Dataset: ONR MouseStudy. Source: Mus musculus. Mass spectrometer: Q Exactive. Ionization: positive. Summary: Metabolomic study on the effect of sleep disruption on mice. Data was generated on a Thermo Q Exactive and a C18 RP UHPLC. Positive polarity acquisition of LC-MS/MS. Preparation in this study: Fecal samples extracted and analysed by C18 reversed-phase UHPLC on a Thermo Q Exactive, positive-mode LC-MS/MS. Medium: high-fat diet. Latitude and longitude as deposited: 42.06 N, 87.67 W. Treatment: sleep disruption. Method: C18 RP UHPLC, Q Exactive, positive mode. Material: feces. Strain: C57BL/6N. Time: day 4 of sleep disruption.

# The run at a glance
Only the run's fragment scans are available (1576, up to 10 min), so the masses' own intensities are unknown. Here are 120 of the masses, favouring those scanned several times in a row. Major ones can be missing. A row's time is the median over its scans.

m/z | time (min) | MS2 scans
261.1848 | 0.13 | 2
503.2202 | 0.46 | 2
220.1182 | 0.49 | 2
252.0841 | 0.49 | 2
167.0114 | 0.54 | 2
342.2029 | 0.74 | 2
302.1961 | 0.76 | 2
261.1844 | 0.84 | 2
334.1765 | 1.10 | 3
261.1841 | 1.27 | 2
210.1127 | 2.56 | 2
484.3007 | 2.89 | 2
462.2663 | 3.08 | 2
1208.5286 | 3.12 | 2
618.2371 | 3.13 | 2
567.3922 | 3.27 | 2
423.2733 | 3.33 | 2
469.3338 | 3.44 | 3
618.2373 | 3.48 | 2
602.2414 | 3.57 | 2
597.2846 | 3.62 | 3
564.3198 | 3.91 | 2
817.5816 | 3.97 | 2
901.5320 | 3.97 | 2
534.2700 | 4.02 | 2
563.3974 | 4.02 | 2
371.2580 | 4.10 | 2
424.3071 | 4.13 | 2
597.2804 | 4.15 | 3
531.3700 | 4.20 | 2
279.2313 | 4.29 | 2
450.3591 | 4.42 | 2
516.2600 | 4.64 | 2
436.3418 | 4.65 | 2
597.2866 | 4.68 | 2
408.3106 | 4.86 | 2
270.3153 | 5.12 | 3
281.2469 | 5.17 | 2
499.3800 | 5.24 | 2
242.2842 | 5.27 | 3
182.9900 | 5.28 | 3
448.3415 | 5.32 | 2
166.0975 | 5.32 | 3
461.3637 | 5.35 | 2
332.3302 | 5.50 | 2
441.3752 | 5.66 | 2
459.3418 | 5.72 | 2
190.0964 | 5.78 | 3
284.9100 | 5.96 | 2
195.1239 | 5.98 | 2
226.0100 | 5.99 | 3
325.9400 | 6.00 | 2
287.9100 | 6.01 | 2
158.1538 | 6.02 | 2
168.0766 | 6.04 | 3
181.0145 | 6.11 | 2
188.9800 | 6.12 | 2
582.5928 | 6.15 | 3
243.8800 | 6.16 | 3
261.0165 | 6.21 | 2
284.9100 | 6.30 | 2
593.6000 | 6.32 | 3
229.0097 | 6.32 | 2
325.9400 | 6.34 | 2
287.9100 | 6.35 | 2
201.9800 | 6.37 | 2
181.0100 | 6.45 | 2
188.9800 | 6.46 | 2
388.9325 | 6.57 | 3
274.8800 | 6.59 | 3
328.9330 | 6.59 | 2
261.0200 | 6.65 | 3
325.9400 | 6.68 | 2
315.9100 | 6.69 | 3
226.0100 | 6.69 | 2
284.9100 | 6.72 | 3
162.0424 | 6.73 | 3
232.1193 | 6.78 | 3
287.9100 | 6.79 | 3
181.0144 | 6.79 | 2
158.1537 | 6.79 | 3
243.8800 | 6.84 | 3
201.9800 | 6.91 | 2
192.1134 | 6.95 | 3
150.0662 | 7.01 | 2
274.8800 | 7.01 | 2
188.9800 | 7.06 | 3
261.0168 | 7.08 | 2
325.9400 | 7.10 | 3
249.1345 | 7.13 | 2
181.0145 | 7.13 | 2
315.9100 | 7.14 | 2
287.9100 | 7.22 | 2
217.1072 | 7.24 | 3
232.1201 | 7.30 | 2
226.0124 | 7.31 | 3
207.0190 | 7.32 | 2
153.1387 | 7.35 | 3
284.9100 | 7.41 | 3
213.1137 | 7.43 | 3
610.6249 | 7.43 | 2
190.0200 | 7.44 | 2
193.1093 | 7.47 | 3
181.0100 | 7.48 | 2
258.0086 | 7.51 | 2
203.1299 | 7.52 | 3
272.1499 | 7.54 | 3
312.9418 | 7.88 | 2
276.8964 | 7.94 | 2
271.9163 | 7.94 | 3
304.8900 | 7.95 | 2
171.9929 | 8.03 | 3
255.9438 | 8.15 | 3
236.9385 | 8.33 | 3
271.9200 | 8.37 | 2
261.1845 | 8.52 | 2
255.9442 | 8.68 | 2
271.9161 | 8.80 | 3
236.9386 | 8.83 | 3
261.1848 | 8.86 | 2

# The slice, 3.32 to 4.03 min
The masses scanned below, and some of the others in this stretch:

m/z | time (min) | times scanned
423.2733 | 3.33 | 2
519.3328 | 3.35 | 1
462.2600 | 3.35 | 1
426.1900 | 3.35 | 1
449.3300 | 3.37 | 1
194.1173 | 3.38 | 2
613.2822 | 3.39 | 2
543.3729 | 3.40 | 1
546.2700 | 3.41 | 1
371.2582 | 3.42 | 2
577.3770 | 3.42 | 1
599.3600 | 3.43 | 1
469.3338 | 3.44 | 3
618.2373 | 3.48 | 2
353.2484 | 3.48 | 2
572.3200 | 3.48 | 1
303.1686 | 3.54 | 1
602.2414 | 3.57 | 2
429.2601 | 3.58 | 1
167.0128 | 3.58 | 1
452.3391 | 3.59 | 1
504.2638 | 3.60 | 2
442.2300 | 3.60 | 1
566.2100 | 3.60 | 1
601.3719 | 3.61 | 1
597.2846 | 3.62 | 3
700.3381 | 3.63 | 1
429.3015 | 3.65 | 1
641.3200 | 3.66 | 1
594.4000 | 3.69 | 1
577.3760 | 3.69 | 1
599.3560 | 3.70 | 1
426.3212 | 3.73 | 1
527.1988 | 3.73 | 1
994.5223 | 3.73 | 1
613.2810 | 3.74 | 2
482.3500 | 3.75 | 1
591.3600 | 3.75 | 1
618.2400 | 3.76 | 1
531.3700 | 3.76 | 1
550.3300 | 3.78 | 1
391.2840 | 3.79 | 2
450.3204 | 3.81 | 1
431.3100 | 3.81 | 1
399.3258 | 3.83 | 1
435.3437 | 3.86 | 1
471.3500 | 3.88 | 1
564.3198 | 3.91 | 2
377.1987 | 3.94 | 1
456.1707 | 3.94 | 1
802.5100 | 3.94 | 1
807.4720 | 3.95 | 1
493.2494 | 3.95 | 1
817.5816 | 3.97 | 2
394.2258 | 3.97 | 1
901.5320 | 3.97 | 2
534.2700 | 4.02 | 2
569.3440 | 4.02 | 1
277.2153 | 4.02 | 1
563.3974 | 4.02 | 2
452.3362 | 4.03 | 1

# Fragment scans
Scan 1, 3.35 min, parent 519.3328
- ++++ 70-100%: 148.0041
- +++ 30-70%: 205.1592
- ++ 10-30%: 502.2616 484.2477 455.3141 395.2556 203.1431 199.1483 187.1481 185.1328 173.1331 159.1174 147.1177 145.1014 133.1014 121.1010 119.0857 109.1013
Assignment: Tentative composition C30H47O7+.
Annotated peaks: 455.3141 C29H43O4+ (CH2O2 + H2O lost); 205.1592 C14H21O+; 203.1431 C14H19O+; 199.1483 C15H19+; 187.1481 C14H19+; 185.1328 C14H17+; 173.1331 C13H17+; 159.1174 C12H15+; 147.1177 C11H15+; 145.1014 C11H13+; 133.1014 C10H13+; 121.1010 C9H13+; 119.0857 C9H11+; 109.1013 C8H13+

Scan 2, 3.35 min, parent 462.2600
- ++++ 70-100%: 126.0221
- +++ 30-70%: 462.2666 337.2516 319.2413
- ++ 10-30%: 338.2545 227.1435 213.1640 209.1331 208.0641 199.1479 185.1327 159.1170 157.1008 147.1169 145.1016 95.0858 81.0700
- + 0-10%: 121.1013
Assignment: Fragments with one fitting formula: 159.1170 C12H15+, 157.1008 C12H13+, 147.1169 C11H15+, 145.1016 C11H13+, 121.1013 C9H13+, 95.0858 C7H11+, 81.0700 C6H9+. Ranked ion formulas (unconfirmed): C20H42NNaO7P+ 0.35. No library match.

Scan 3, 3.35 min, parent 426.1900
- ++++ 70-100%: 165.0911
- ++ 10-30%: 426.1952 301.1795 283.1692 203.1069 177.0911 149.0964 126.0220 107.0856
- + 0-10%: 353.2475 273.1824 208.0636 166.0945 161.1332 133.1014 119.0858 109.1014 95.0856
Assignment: Fragments with one fitting formula: 161.1332 C12H17+, 149.0964 C10H13O+, 109.1014 C8H13+, 107.0856 C8H11+, 95.0856 C7H11+. No formula scored well. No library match.

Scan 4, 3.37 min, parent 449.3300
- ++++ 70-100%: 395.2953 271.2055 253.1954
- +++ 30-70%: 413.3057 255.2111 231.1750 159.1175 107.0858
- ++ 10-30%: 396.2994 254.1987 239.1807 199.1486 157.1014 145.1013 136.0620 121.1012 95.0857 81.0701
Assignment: Fragments with one fitting formula: 159.1175 C12H15+, 157.1014 C12H13+, 145.1013 C11H13+, 121.1012 C9H13+, 107.0858 C8H11+, 95.0857 C7H11+, 81.0701 C6H9+. No formula scored well. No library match.

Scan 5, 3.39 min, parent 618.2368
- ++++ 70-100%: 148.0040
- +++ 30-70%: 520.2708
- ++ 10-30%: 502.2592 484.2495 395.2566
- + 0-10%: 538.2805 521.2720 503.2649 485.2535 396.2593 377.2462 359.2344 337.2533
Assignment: [M+Na]+ of C26H45NO10S2; a weak lead is 3-Sulfocholyltaurine, CC(CCC(=O)NCCS(=O)(=O)O)C1CCC2C3C(O)CC4CC(OS(=O)(=O)O)CCC4(C)C3CC(O)C12C or something close to it.
Chance of each structure for C26H45NO10S2 [M+Na]+: 3-Sulfocholyltaurine, CC(CCC(=O)NCCS(=O)(=O)O)C1CCC2C3C(O)CC4CC(OS(=O)(=O)O)CCC4(C)C3CC(O)C12C 14%; CC(CCC(=O)NCCS(=O)(=O)O)C1CCC2C3C(OS(=O)(=O)O)CC4CC(O)CCC4(C)C3CC(O)C12C 9%; CC(CCC(=O)NCCS(=O)(=O)O)C1CCC2C3C(OS(=O)(=O)O)C(O)C4CC(O)CCC4(C)C3CCC12C 7%; other 70%
Annotated peaks: 538.2805 C26H45NNaO7S+ (SO3 lost); 520.2708 C26H43NNaO6S+ (H2O4S lost); 148.0040 C2H7NNaO3S+

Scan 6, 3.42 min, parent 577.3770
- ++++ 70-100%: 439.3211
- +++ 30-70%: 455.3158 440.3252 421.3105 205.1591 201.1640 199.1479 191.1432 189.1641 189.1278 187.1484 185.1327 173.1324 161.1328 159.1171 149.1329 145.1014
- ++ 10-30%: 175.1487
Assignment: Fragments with one fitting formula: 173.1324 C13H17+, 161.1328 C12H17+, 159.1171 C12H15+, 149.1329 C11H17+, 145.1014 C11H13+. No formula scored well. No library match.

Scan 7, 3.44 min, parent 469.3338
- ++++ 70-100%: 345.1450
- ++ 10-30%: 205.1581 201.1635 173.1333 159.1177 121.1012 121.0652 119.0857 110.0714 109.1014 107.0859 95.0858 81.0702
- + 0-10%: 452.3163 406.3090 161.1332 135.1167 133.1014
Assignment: Tentative composition C30H45O4+. This scan alone may not settle the call.
Annotated peaks: 205.1581 C14H21O+; 201.1635 C15H21+; 173.1333 C13H17+; 161.1332 C12H17+; 159.1177 C12H15+; 135.1167 C10H15+; 133.1014 C10H13+; 121.1012 C9H13+; 121.0652 C8H9O+; 119.0857 C9H11+; 109.1014 C8H13+; 107.0859 C8H11+; 95.0858 C7H11+; 81.0702 C6H9+

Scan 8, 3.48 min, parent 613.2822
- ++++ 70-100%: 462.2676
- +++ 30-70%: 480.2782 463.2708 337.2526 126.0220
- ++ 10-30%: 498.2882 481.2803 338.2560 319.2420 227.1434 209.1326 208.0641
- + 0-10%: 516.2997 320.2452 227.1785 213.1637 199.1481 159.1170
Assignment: [M+NH4]+ of C26H45NO10S2; a weak lead is 3-Sulfocholyltaurine, CC(CCC(=O)NCCS(=O)(=O)O)C1CCC2C3C(O)CC4CC(OS(=O)(=O)O)CCC4(C)C3CC(O)C12C or something close to it. Likely class: Steroids and steroid derivatives.
Chance of each structure for C26H45NO10S2 [M+NH4]+: 3-Sulfocholyltaurine, CC(CCC(=O)NCCS(=O)(=O)O)C1CCC2C3C(O)CC4CC(OS(=O)(=O)O)CCC4(C)C3CC(O)C12C 28%; CC(CCC(=O)NCCS(=O)(=O)O)C1CCC2C3C(OS(=O)(=O)O)CC4CC(O)CCC4(C)C3CC(O)C12C 14%; CC(CCC(=O)NCCS(=O)(=O)O)C1CCC2C3C(O)CC4CC(O)CCC4(C)C3CC(OS(=O)(=O)O)C12C (in silico) 3%; other 55%
Annotated peaks: 516.2997 C26H46NO7S+ (H3NO3S lost); 480.2782 C22H42NO10+; 462.2676 C22H40NO9+; 227.1785 C17H23+; 227.1434 C16H19O+; 213.1637 C16H21+; 208.0641 C7H14NO4S+; 199.1481 C15H19+; 159.1170 C12H15+; 126.0220 C2H8NO3S+

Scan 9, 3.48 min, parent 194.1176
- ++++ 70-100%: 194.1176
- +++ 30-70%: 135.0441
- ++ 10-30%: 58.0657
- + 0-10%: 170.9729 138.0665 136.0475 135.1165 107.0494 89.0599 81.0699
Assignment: Ion C11H16NO2+, likely [M]+ of C11H16NO2; structure open.
Chance of each structure for C11H16NO2 [M]+: (4-carboxyphenyl)methyl-trimethylazanium, C[N+](C)(C)Cc1ccc(C(=O)O)cc1 56%; (3-carboxyphenyl)methyl-trimethylazanium, C[N+](C)(C)Cc1cccc(C(=O)O)c1 6%; other 38%
Annotated peaks: 194.1176 precursor; 135.1165 C10H15+ (CHNO2 lost); 135.0441 C8H7O2+ (C3H9N lost); 107.0494 C7H7O+ (C4H9NO lost); 58.0657 C3H8N+

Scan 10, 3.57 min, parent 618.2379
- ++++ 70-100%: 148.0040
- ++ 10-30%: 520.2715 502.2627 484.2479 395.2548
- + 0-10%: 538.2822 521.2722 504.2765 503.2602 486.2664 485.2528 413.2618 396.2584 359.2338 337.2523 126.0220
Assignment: [M+Na]+ of C26H45NO10S2; a weak lead is 3-Sulfocholyltaurine, CC(CCC(=O)NCCS(=O)(=O)O)C1CCC2C3C(O)CC4CC(OS(=O)(=O)O)CCC4(C)C3CC(O)C12C or something close to it. Likely class: Steroids and steroid derivatives.
Chance of each structure for C26H45NO10S2 [M+Na]+: 3-Sulfocholyltaurine, CC(CCC(=O)NCCS(=O)(=O)O)C1CCC2C3C(O)CC4CC(OS(=O)(=O)O)CCC4(C)C3CC(O)C12C 14%; CC(CCC(=O)NCCS(=O)(=O)O)C1CCC2C3C(OS(=O)(=O)O)CC4CC(O)CCC4(C)C3CC(O)C12C 9%; CC(CCC(=O)NCCS(=O)(=O)O)C1CCC2C3C(OS(=O)(=O)O)C(O)C4CC(O)CCC4(C)C3CCC12C 7%; other 70%
Annotated peaks: 520.2715 C26H43NNaO6S+ (H2O4S lost); 504.2765 C22H43NNaO10+; 148.0040 C2H7NNaO3S+

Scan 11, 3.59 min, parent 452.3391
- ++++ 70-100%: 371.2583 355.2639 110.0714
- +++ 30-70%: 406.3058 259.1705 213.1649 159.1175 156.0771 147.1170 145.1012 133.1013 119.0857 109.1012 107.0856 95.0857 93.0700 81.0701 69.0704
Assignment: Tentative composition C26H46NO5+.
Annotated peaks: 406.3058 C25H42O4+•; 371.2583 C24H35O3+; 355.2639 C24H35O2+; 213.1649 C16H21+; 159.1175 C12H15+; 147.1170 C11H15+; 145.1012 C11H13+; 133.1013 C10H13+; 119.0857 C9H11+; 109.1012 C8H13+; 107.0856 C8H11+; 95.0857 C7H11+; 93.0700 C7H9+; 81.0701 C6H9+; 69.0704 C5H9+

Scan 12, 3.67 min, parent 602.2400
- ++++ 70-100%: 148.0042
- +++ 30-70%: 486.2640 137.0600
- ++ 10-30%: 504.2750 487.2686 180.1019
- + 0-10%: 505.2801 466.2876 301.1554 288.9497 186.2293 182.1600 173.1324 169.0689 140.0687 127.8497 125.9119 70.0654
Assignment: [M+Na]+ of C26H45NO9S2; probably taurodeoxycholic acid 3-sulfate, CC(CCC(=O)NCCS(=O)(=O)O)C1CCC2C3CCC4CC(OS(=O)(=O)O)CCC4(C)C3CC(O)C12C or a near isomer. This scan alone may not settle the call.
Chance of each structure for C26H45NO9S2 [M+Na]+: taurodeoxycholic acid 3-sulfate, CC(CCC(=O)NCCS(=O)(=O)O)C1CCC2C3CCC4CC(OS(=O)(=O)O)CCC4(C)C3CC(O)C12C 26%; Taurochenodeoxycholic acid 3-sulfate, CC(CCC(=O)NCCS(=O)(=O)O)C1CCC2C3C(O)CC4CC(OS(=O)(=O)O)CCC4(C)C3CCC12C 6%; Taurochenodeoxycholic acid 7-sulfate, CC(CCC(=O)NCCS(=O)(=O)O)C1CCC2C3C(OS(=O)(=O)O)CC4CC(O)CCC4(C)C3CCC12C 3%; other 65%
Annotated peaks: 504.2750 C26H43NNaO5S+ (H2O4S lost); 180.1019 C10H14NO2+; 148.0042 C2H7NNaO3S+; 140.0687 C5H11NNaO2+; 137.0600 C8H9O2+; 70.0654 C4H8N+

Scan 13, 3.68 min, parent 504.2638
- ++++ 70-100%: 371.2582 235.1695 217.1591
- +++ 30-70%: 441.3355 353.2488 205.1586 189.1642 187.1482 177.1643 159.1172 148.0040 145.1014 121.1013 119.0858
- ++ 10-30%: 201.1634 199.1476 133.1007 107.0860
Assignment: The ion is C24H42NO8S+. This scan alone may not settle the call.
Annotated peaks: 235.1695 C15H23O2+; 217.1591 C15H21O+; 205.1586 C14H21O+; 201.1634 C15H21+; 199.1476 C15H19+; 189.1642 C14H21+; 187.1482 C14H19+; 177.1643 C13H21+; 159.1172 C12H15+; 145.1014 C11H13+; 133.1007 C10H13+; 121.1013 C9H13+; 119.0858 C9H11+; 107.0860 C8H11+

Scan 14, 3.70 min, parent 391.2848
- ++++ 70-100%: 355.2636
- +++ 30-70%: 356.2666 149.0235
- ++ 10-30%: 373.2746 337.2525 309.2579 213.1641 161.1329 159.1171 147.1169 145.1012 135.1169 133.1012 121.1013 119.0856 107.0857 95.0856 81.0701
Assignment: [M+H]+ of C24H38O4; probably 12-Ketolithocholic acid, CC(CCC(=O)O)C1CCC2C3CCC4CC(O)CCC4(C)C3CC(=O)C12C or a near isomer.
Chance of each structure for C24H38O4 [M+H]+: 12-Ketolithocholic acid, CC(CCC(=O)O)C1CCC2C3CCC4CC(O)CCC4(C)C3CC(=O)C12C 28%; 3beta-Hydroxy-11-oxo-5beta-cholan-24-oic Acid, CC(CCC(=O)O)C1CCC2C3CCC4CC(O)CCC4(C)C3C(=O)CC12C 12%; 3alpha,7beta-Dihydroxy-5beta-chol-22-en-24-oic Acid, CC(C=CC(=O)O)C1CCC2C3C(O)CC4CC(O)CCC4(C)C3CCC12C 6%; 7beta-Hydroxy-12-oxo-5beta-cholan-24-oic Acid, CC(CCC(=O)O)C1CCC2C3C(O)CC4CCCCC4(C)C3CC(=O)C12C 5%; other 49%
Annotated peaks: 373.2746 C24H37O3+ (H2O lost); 355.2636 C24H35O2+ (2 H2O lost); 337.2525 C24H33O+ (3 H2O lost); 309.2579 C23H33+; 213.1641 C16H21+; 161.1329 C12H17+; 159.1171 C12H15+; 149.0235 C8H5O3+; 147.1169 C11H15+; 145.1012 C11H13+; 135.1169 C10H15+; 133.1012 C10H13+; 121.1013 C9H13+; 119.0856 C9H11+; 107.0857 C8H11+; 95.0856 C7H11+; 81.0701 C6H9+

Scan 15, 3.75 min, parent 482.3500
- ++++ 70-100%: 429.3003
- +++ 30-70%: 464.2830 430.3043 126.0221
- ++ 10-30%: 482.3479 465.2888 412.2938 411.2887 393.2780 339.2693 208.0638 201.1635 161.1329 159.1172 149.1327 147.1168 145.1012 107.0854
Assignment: Tentative composition C27H48NO6+.
Annotated peaks: 482.3479 precursor; 429.3003 C27H41O4+ (2 H2O + NH3 lost); 411.2887 C27H39O3+; 393.2780 C27H37O2+; 339.2693 C24H35O+; 201.1635 C15H21+; 161.1329 C12H17+; 159.1172 C12H15+; 149.1327 C11H17+; 147.1168 C11H15+; 145.1012 C11H13+; 107.0854 C8H11+

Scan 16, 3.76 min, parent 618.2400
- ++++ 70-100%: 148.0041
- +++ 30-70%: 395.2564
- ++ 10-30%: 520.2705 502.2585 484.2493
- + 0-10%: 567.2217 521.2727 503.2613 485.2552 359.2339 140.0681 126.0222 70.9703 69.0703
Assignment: [M+Na]+ of C26H45NO10S2; a weak lead is 3-Sulfocholyltaurine, CC(CCC(=O)NCCS(=O)(=O)O)C1CCC2C3C(O)CC4CC(OS(=O)(=O)O)CCC4(C)C3CC(O)C12C or something close to it.
Chance of each structure for C26H45NO10S2 [M+Na]+: 3-Sulfocholyltaurine, CC(CCC(=O)NCCS(=O)(=O)O)C1CCC2C3C(O)CC4CC(OS(=O)(=O)O)CCC4(C)C3CC(O)C12C 14%; CC(CCC(=O)NCCS(=O)(=O)O)C1CCC2C3C(OS(=O)(=O)O)CC4CC(O)CCC4(C)C3CC(O)C12C 9%; CC(CCC(=O)NCCS(=O)(=O)O)C1CCC2C3C(OS(=O)(=O)O)C(O)C4CC(O)CCC4(C)C3CCC12C 7%; other 70%
Annotated peaks: 520.2705 C26H43NNaO6S+ (H2O4S lost); 148.0041 C2H7NNaO3S+; 140.0681 C5H11NNaO2+

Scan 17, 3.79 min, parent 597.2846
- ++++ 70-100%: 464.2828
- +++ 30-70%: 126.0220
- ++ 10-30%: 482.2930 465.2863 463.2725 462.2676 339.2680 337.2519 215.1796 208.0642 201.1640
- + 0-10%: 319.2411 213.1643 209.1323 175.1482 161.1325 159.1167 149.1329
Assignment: Appears at about the same time as scan 12, and together they fit one molecule, C26H45NO9S2, as [M+Na]+ there and [M+NH4]+ here. From this scan alone: [M+NH4]+ of C26H45NO9S2; a weak lead is Taurochenodeoxycholic acid 3-sulfate, CC(CCC(=O)NCCS(=O)(=O)O)C1CCC2C3C(O)CC4CC(OS(=O)(=O)O)CCC4(C)C3CCC12C or something close to it. This scan alone may not settle the call.
Chance of each structure for C26H45NO9S2 [M+NH4]+: Taurochenodeoxycholic acid 3-sulfate, CC(CCC(=O)NCCS(=O)(=O)O)C1CCC2C3C(O)CC4CC(OS(=O)(=O)O)CCC4(C)C3CCC12C 28%; Taurochenodeoxycholic acid 7-sulfate, CC(CCC(=O)NCCS(=O)(=O)O)C1CCC2C3C(OS(=O)(=O)O)CC4CC(O)CCC4(C)C3CCC12C 9%; taurodeoxycholic acid 3-sulfate, CC(CCC(=O)NCCS(=O)(=O)O)C1CCC2C3CCC4CC(OS(=O)(=O)O)CCC4(C)C3CC(O)C12C 6%; other 57%
Annotated peaks: 462.2676 C22H40NO9+; 339.2680 C24H35O+; 215.1796 C16H23+; 213.1643 C16H21+; 208.0642 C7H14NO4S+; 201.1640 C15H21+; 175.1482 C13H19+; 161.1325 C12H17+; 159.1167 C12H15+; 149.1329 C11H17+; 126.0220 C2H8NO3S+

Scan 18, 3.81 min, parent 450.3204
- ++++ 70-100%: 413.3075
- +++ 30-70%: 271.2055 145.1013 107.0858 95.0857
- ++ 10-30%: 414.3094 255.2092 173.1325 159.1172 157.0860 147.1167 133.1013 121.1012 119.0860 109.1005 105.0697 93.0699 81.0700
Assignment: Ion C26H44NO5+, likely [M+NH4]+ of C26H40O5; structure open.
Chance of each structure for C26H40O5 [M+NH4]+: CC(=O)OC1CCC2(C)C(C1)C(OC(C)=O)CC1C3CCC(C(C)C=O)C3(C)CCC12 6%; CC(=O)OCC(C)(O)C1CCC2C3CC=C4CC(OC(C)=O)CCC4(C)C3CCC21C 4%; other 90%
Annotated peaks: 271.2055 C19H27O+; 173.1325 C13H17+; 159.1172 C12H15+; 157.0860 C8H13O3+; 147.1167 C11H15+; 145.1013 C11H13+; 133.1013 C10H13+; 121.1012 C9H13+; 119.0860 C9H11+; 109.1005 C8H13+; 107.0858 C8H11+; 105.0697 C8H9+; 95.0857 C7H11+; 93.0699 C7H9+; 81.0700 C6H9+

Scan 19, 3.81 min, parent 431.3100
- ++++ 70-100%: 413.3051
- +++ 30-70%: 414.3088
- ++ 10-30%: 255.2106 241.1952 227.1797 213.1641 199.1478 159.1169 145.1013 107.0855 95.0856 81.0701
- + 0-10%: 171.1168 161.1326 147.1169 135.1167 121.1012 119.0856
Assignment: Fragments with one fitting formula: 171.1168 C13H15+, 161.1326 C12H17+, 159.1169 C12H15+, 147.1169 C11H15+, 145.1013 C11H13+, 135.1167 C10H15+, 121.1012 C9H13+, 119.0856 C9H11+, 107.0855 C8H11+, 95.0856 C7H11+, 81.0701 C6H9+. No formula scored well. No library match.

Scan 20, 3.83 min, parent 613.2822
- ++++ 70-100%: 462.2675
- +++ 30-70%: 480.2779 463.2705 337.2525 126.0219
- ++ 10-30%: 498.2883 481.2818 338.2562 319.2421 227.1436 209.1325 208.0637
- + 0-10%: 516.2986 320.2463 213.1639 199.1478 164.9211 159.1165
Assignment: [M+NH4]+ of C26H45NO10S2; a weak lead is 3-Sulfocholyltaurine, CC(CCC(=O)NCCS(=O)(=O)O)C1CCC2C3C(O)CC4CC(OS(=O)(=O)O)CCC4(C)C3CC(O)C12C or something close to it. Likely class: Steroids and steroid derivatives.
Chance of each structure for C26H45NO10S2 [M+NH4]+: 3-Sulfocholyltaurine, CC(CCC(=O)NCCS(=O)(=O)O)C1CCC2C3C(O)CC4CC(OS(=O)(=O)O)CCC4(C)C3CC(O)C12C 28%; CC(CCC(=O)NCCS(=O)(=O)O)C1CCC2C3C(OS(=O)(=O)O)CC4CC(O)CCC4(C)C3CC(O)C12C 14%; CC(CCC(=O)NCCS(=O)(=O)O)C1CCC2C3C(O)CC4CC(O)CCC4(C)C3CC(OS(=O)(=O)O)C12C (in silico) 3%; other 55%
Annotated peaks: 516.2986 C26H46NO7S+ (H3NO3S lost); 480.2779 C22H42NO10+; 462.2675 C22H40NO9+; 227.1436 C16H19O+; 213.1639 C16H21+; 208.0637 C7H14NO4S+; 199.1478 C15H19+; 159.1165 C12H15+; 126.0219 C2H8NO3S+

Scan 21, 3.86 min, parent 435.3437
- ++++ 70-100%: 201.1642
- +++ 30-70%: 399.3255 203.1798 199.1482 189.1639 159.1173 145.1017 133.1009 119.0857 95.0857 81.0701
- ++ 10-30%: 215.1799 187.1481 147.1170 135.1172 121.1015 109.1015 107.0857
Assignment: Fragments with one fitting formula: 159.1173 C12H15+, 147.1170 C11H15+, 145.1017 C11H13+, 135.1172 C10H15+, 133.1009 C10H13+, 121.1015 C9H13+, 119.0857 C9H11+, 109.1015 C8H13+, 107.0857 C8H11+, 95.0857 C7H11+, 81.0701 C6H9+. Ranked ion formulas (unconfirmed): C25H48NaO4+ 0.10. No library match.

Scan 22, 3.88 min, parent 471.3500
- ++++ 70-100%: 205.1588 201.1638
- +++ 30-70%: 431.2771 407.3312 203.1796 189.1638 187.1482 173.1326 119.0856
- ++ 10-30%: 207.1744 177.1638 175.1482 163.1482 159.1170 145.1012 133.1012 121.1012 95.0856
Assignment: The ion is C30H47O4+.
Annotated peaks: 407.3312 C29H43O+ (CH2O2 + H2O lost); 207.1744 C14H23O+; 205.1588 C14H21O+; 203.1796 C15H23+; 201.1638 C15H21+; 189.1638 C14H21+; 187.1482 C14H19+; 177.1638 C13H21+; 175.1482 C13H19+; 173.1326 C13H17+; 163.1482 C12H19+; 159.1170 C12H15+; 145.1012 C11H13+; 133.1012 C10H13+; 121.1012 C9H13+; 119.0856 C9H11+; 95.0856 C7H11+

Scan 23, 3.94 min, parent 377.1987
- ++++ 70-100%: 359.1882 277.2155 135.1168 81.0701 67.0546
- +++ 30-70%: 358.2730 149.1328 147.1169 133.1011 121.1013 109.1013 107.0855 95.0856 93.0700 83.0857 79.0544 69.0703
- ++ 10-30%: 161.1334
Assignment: Tentative composition C18H33O6S+. This ion alone may not settle the call.
Annotated peaks: 359.1882 C18H31O5S+ (H2O lost); 277.2155 C18H29O2+; 161.1334 C12H17+; 149.1328 C11H17+; 147.1169 C11H15+; 135.1168 C10H15+; 133.1011 C10H13+; 121.1013 C9H13+; 109.1013 C8H13+; 107.0855 C8H11+; 95.0856 C7H11+; 93.0700 C7H9+; 83.0857 C6H11+; 81.0701 C6H9+; 79.0544 C6H7+; 69.0703 C5H9+; 67.0546 C5H7+

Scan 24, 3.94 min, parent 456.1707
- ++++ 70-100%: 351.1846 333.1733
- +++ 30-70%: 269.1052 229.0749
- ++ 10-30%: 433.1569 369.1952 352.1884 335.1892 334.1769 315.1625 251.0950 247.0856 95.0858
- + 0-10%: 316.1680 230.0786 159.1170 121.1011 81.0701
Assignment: Fragments with one fitting formula: 159.1170 C12H15+, 121.1011 C9H13+, 95.0858 C7H11+, 81.0701 C6H9+. No formula scored well. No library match.

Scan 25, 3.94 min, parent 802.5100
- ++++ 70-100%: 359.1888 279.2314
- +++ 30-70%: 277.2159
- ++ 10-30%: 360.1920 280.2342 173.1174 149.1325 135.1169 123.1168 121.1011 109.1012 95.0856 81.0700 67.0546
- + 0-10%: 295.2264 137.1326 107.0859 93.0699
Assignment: Fragments with one fitting formula: 173.1174 C9H17O3+, 149.1325 C11H17+, 137.1326 C10H17+, 135.1169 C10H15+, 123.1168 C9H15+, 121.1011 C9H13+, 109.1012 C8H13+, 107.0859 C8H11+, 95.0856 C7H11+, 93.0699 C7H9+, 81.0700 C6H9+, 67.0546 C5H7+. No formula scored well. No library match.

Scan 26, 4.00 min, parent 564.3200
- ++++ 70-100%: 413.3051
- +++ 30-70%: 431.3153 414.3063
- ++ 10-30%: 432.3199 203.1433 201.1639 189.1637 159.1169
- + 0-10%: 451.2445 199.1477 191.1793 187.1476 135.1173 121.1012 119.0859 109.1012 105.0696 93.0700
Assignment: Ion C27H50NO9S+, likely [M+NH4]+ of C27H46O9S; structure open.

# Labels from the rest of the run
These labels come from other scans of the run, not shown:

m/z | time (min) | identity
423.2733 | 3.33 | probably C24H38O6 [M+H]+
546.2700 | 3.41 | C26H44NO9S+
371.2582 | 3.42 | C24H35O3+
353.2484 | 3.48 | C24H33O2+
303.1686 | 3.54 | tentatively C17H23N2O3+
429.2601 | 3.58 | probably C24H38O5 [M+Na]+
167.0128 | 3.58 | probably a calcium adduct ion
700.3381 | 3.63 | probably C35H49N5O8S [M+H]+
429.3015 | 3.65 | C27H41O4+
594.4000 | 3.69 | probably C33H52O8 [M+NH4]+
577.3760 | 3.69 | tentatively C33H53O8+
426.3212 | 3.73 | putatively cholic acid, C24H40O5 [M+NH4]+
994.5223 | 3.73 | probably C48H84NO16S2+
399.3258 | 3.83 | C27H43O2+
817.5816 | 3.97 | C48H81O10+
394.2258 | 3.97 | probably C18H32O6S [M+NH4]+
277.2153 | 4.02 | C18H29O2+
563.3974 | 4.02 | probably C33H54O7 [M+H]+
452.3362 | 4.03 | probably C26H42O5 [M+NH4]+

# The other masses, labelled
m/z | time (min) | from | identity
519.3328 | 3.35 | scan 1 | tentatively C30H47O7+
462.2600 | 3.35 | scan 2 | unlabelled
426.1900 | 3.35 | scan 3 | unlabelled
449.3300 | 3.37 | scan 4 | unlabelled
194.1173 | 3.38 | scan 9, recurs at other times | probably C11H16NO2 [M]+ (perhaps background, or a peak's tail)
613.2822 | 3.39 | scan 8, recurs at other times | tentatively 3-Sulfocholyltaurine or an isomer, C26H45NO10S2 [M+NH4]+ (perhaps background, or a peak's tail)
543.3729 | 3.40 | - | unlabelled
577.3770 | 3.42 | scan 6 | unlabelled
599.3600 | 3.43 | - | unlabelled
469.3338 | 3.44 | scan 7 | tentatively C30H45O4+
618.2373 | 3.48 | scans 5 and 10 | tentatively 3-Sulfocholyltaurine or an isomer, C26H45NO10S2 [M+Na]+
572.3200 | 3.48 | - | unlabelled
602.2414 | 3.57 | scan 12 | likely taurodeoxycholic acid 3-sulfate or an isomer, C26H45NO9S2 [M+Na]+
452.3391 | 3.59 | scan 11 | tentatively C26H46NO5+
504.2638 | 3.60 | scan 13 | probably C24H42NO8S+
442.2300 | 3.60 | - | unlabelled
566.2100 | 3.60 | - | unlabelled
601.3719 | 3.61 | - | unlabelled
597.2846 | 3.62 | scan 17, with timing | tentatively Taurochenodeoxycholic acid 3-sulfate or an isomer, C26H45NO9S2 [M+NH4]+, though it may just be [M+NH4]+ of the molecule that gives 602.2414 (likely taurodeoxycholic acid 3-sulfate or an isomer)
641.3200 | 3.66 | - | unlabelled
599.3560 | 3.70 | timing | probably [M+Na]+ of the molecule that gives 594.4000 (C33H52O8)
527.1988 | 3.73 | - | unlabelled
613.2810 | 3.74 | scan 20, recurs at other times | tentatively 3-Sulfocholyltaurine or an isomer, C26H45NO10S2 [M+NH4]+ (perhaps background, or a peak's tail)
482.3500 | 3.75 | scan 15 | tentatively C27H48NO6+
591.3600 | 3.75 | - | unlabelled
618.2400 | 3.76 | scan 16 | tentatively 3-Sulfocholyltaurine or an isomer, C26H45NO10S2 [M+Na]+
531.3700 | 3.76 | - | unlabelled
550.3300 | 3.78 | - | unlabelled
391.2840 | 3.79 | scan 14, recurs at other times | likely 12-Ketolithocholic acid or an isomer, C24H38O4 [M+H]+ (perhaps background, or a peak's tail)
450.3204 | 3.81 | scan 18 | probably C26H40O5 [M+NH4]+
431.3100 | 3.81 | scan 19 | unlabelled
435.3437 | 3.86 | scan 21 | unlabelled
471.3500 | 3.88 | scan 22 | C30H47O4+
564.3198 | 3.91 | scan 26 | probably C27H46O9S [M+NH4]+
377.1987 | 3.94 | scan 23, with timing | probably [M+H]+ of the molecule that gives 394.2258 (C18H32O6S)
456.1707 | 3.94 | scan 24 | unlabelled
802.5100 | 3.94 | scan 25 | unlabelled
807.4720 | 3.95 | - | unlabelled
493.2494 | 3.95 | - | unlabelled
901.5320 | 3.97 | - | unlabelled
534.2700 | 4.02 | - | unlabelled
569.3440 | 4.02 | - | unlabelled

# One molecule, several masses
- At 3.69 min, 2 masses probably come from one molecule, C33H52O8: 594.4000 [M+NH4]+ and 599.3560 [M+Na]+.
- At 3.97 min, 2 masses probably come from one molecule, C18H32O6S: 394.2258 [M+NH4]+ and 377.1987 [M+H]+.